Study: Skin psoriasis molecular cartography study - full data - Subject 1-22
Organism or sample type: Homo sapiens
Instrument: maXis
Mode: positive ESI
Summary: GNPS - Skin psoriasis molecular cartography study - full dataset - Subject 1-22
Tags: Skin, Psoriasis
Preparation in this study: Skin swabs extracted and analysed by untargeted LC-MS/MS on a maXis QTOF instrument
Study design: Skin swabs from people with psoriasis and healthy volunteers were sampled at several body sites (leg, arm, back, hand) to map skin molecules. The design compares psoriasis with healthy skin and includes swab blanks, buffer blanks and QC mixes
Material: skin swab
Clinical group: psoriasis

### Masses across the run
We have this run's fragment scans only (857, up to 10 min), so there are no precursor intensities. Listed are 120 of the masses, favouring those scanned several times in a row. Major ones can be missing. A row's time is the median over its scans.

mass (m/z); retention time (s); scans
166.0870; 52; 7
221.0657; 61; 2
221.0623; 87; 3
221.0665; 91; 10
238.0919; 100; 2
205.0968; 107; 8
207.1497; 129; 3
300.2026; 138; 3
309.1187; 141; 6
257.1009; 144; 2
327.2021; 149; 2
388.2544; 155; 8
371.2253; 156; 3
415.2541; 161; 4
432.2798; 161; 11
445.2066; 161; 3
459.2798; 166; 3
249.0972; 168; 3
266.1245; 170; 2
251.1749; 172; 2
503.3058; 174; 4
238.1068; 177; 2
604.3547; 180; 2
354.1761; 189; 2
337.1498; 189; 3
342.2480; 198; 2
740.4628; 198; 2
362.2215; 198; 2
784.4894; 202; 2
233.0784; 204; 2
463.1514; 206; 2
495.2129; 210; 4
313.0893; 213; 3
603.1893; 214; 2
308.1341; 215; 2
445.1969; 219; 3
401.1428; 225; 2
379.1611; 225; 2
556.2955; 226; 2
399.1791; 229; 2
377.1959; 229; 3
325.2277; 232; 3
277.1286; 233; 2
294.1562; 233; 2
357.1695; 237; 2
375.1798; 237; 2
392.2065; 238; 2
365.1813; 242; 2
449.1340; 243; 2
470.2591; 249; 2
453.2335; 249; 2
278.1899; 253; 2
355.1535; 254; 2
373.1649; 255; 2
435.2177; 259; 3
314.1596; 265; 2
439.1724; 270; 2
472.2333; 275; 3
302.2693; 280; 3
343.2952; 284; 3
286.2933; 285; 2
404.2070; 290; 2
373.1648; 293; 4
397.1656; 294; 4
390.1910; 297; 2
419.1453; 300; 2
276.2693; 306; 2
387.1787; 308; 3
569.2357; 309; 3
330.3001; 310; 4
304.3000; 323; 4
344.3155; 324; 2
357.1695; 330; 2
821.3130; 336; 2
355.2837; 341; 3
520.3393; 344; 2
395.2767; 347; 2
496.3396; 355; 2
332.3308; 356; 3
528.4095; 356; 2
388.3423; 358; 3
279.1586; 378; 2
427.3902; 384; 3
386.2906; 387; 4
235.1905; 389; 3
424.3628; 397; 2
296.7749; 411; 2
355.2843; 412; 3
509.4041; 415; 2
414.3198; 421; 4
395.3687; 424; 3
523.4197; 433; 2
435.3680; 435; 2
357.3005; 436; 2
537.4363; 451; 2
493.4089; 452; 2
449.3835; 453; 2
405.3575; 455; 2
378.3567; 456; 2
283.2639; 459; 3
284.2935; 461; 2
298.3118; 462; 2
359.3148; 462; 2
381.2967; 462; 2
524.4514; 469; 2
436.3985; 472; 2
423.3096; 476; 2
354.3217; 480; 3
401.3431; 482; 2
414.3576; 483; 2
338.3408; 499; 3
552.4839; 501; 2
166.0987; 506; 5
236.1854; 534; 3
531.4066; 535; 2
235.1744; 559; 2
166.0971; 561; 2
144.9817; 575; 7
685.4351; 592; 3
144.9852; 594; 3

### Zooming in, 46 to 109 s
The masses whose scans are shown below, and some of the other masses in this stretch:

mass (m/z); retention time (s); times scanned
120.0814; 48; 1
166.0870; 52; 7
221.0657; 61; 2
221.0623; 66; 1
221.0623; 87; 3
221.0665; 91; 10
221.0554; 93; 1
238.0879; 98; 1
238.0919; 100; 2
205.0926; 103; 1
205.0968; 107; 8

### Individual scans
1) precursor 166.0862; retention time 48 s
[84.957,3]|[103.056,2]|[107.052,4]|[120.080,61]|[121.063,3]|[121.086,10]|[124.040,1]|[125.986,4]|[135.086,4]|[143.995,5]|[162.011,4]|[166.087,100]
Likely Phenylalanine, NC(Cc1ccccc1)C(=O)O (C9H11NO2, [M+H]+). This scan alone may not settle the call. Estimated probability 0.82.
Possible structures for C9H11NO2 [M+H]+ (probability):
  0.82 Phenylalanine, NC(Cc1ccccc1)C(=O)O
  0.18 other
Fragment ions:
  m/z 166.087 C9H12NO2+ (precursor)
  m/z 120.080 C8H10N+ phenylalanine immonium

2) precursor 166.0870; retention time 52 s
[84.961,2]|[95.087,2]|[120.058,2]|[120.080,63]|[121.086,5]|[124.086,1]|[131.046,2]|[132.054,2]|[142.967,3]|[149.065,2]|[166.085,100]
Ion formula probably C9H12NO2+. This scan alone may not settle the call. Estimated probability 0.75.
Possible structures (probability):
  0.27 Cinnamic acid, O=C(O)C=Cc1ccccc1 as [M+NH4]+
  0.03 Phenylalanine, NC(Cc1ccccc1)C(=O)O as [M+H]+
  0.70 other
Fragment ions:
  m/z 166.085 C9H12NO2+ (precursor)
  m/z 120.080 C8H10N+ (loss of CH2O2)

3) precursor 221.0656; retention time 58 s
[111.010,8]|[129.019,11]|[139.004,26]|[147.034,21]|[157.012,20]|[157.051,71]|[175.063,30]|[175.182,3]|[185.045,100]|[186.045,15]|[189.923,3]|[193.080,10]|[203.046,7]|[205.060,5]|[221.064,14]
Ion formula probably C8H13O7+. The call may need more than this one scan.

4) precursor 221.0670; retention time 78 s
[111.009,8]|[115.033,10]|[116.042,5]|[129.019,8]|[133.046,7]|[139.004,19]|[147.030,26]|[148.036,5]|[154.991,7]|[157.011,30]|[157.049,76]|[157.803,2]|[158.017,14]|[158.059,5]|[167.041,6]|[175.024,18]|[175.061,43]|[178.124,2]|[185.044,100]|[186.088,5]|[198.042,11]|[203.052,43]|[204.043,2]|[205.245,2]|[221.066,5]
Neutral losses: CH2O2 to 175.061, C2H6O to 175.024. By mass alone: 129.019 C5H5O4+. Candidate ion formulas, none certain: C8H13O7+ 0.20. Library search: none.

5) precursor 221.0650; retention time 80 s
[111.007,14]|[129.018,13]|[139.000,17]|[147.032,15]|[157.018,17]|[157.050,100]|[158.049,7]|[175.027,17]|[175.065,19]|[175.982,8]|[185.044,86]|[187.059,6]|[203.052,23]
Ion C8H13O7+, likely [M+H]+ of C8H12O7; structure open. This scan alone may not settle the call. Estimated probability 0.91.
Fragment ions:
  m/z 185.044 C8H9O5+ (loss of 2 H2O)
  m/z 157.050 C7H9O4+ (loss of CH2O2 + H2O)
  m/z 129.018 C5H5O4+ (loss of C3H8O3)
  m/z 111.007 C5H3O3+

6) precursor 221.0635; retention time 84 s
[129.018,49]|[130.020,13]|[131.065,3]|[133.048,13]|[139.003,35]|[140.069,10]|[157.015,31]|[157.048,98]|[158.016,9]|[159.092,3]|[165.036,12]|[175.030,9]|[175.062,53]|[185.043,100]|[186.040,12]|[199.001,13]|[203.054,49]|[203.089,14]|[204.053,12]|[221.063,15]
Composition C8H13O7+; not identified further. This scan alone may not settle the call.

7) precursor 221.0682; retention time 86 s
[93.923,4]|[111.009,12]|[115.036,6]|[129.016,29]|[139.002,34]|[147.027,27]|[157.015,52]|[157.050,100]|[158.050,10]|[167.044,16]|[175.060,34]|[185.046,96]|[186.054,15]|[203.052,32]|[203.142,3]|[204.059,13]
Neutral losses: 2 H2O to 185.046. Candidate ion formulas, none certain: C9H9N4O3+ 0.54; C7H14N2O4P+ 0.10. If right, neutral C9H8N4O3, [M+H]+. If C9H9N4O3+: peaks explained: 185.046 C9H5N4O+, 175.060 C8H7N4O+, 167.044 C7H7N2O3+, 157.050 C8H5N4+, 111.009 C5H3O3+. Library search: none.

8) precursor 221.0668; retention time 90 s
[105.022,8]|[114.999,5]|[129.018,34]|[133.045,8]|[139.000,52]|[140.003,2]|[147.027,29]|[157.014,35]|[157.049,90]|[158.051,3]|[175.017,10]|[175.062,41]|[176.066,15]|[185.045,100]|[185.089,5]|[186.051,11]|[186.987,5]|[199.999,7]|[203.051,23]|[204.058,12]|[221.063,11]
Ion formula probably C8H13O7+. This ion alone may not settle the call. Estimated probability 0.63.
Fragment ions:
  m/z 221.063 C8H13O7+ (precursor)
  m/z 186.051 C8H10O5+•
  m/z 185.045 C8H9O5+ (loss of 2 H2O)
  m/z 157.049 C7H9O4+ (loss of CH2O2 + H2O)
  m/z 157.014 C6H5O5+
  m/z 129.018 C5H5O4+ (loss of C3H8O3)

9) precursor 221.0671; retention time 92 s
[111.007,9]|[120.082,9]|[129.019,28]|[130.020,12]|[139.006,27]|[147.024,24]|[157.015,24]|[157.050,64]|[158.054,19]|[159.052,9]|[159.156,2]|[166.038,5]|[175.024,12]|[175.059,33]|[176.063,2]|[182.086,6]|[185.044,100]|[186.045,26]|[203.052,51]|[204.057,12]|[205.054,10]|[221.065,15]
Ion formula probably C8H13O7+. This ion alone may not settle the call. Estimated probability 0.79.
Fragment ions:
  m/z 221.065 C8H13O7+ (precursor)
  m/z 185.044 C8H9O5+ (loss of 2 H2O)
  m/z 175.059 C7H11O5+ (loss of CH2O2)
  m/z 175.024 C6H7O6+ (loss of C2H6O)
  m/z 157.050 C7H9O4+ (loss of CH2O2 + H2O)
  m/z 129.019 C5H5O4+ (loss of C3H8O3)
  m/z 111.007 C5H3O3+

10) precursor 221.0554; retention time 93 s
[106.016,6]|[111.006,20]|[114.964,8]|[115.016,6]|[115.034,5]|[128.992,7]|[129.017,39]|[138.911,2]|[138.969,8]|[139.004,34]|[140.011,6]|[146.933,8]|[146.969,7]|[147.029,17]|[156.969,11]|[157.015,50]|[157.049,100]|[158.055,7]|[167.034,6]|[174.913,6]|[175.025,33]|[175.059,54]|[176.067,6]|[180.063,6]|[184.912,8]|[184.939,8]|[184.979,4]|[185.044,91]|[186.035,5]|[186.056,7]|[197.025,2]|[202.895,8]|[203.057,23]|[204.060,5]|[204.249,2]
Ion formula probably C10H9N2O4+.

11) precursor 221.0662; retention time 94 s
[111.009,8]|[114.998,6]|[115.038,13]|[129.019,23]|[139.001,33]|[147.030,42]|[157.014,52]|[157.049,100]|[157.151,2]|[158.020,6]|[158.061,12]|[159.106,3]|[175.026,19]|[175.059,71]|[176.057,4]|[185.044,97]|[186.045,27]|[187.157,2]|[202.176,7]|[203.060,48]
Ion formula probably C8H13O7+. This ion alone may not settle the call. Estimated probability 0.88.
Fragment ions:
  m/z 185.044 C8H9O5+ (loss of 2 H2O)
  m/z 157.049 C7H9O4+ (loss of CH2O2 + H2O)
  m/z 157.014 C6H5O5+
  m/z 129.019 C5H5O4+ (loss of C3H8O3)
  m/z 115.038 C5H7O3+

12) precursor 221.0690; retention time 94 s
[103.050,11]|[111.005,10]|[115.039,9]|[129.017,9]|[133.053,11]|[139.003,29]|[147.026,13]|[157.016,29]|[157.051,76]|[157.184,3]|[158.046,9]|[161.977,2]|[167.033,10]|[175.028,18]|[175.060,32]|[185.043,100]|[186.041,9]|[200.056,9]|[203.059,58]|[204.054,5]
Neutral losses: H2O to 203.059, C2H6O to 175.028. By mass alone: 115.039 C5H7O3+, 103.050 C3H7N2O2+. No formula scored well. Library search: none.

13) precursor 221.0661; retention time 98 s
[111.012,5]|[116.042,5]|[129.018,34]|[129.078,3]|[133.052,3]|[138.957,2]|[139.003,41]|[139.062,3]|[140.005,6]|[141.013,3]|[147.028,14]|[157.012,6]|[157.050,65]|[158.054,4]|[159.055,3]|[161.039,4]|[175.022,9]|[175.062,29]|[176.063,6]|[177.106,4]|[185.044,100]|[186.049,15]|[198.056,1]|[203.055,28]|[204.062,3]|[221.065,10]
Ion C8H13O7+, likely [M+H]+ of C8H12O7; structure open. Estimated probability 0.99.
Fragment ions:
  m/z 221.065 C8H13O7+ (precursor)
  m/z 203.055 C8H11O6+ (loss of H2O)
  m/z 185.044 C8H9O5+ (loss of 2 H2O)
  m/z 157.050 C7H9O4+ (loss of CH2O2 + H2O)
  m/z 147.028 C5H7O5+ (loss of C3H6O2)
  m/z 129.018 C5H5O4+ (loss of C3H8O3)

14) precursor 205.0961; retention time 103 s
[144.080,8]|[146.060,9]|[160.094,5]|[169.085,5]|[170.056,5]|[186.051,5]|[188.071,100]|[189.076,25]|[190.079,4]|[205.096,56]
Ion formula probably C11H13N2O2+. This scan alone may not settle the call. Estimated probability 0.89.
Possible structures for C11H12N2O2 [M+H]+ (probability):
  0.11 2-(1H-indol-3-ylmethylamino)acetic acid, O=C(O)CNCc1c[nH]c2ccccc12
  0.06 Tryptophan, NC(Cc1c[nH]c2ccccc12)C(=O)O
  0.83 other
Fragment ions:
  m/z 205.096 C11H13N2O2+ (precursor)
  m/z 188.071 C11H10NO2+ (loss of NH3)
  m/z 146.060 C9H8NO+ (loss of C2H5NO)
  m/z 144.080 C10H10N+ (loss of CH3NO2)

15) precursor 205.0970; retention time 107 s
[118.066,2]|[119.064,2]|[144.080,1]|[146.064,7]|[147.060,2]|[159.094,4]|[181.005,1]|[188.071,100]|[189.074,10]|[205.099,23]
Likely Tryptophan, NC(Cc1c[nH]c2ccccc12)C(=O)O (C11H12N2O2, [M+H]+). Estimated probability 0.82. Class: Indoles and derivatives.
Possible structures for C11H12N2O2 [M+H]+ (probability):
  0.82 Tryptophan, NC(Cc1c[nH]c2ccccc12)C(=O)O
  0.18 other
Fragment ions:
  m/z 205.099 C11H13N2O2+ (precursor)
  m/z 188.071 C11H10NO2+ (loss of NH3)

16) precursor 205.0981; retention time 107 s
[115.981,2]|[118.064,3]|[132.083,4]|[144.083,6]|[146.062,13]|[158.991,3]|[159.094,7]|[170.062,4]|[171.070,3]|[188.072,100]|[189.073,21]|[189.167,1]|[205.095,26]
Ion formula probably C11H13N2O2+. This scan alone may not settle the call.

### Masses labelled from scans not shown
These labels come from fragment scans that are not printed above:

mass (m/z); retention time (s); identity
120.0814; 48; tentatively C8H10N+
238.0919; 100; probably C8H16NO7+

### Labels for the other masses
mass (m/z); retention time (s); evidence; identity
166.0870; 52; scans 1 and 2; likely Phenylalanine, C9H11NO2 [M+H]+
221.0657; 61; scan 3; tentatively C8H13O7+
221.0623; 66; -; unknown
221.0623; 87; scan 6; probably C8H13O7+
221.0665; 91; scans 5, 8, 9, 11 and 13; probably C8H12O7 [M+H]+
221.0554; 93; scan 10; tentatively C10H9N2O4+
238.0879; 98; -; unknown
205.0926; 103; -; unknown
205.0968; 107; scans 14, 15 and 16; likely Tryptophan, C11H12N2O2 [M+H]+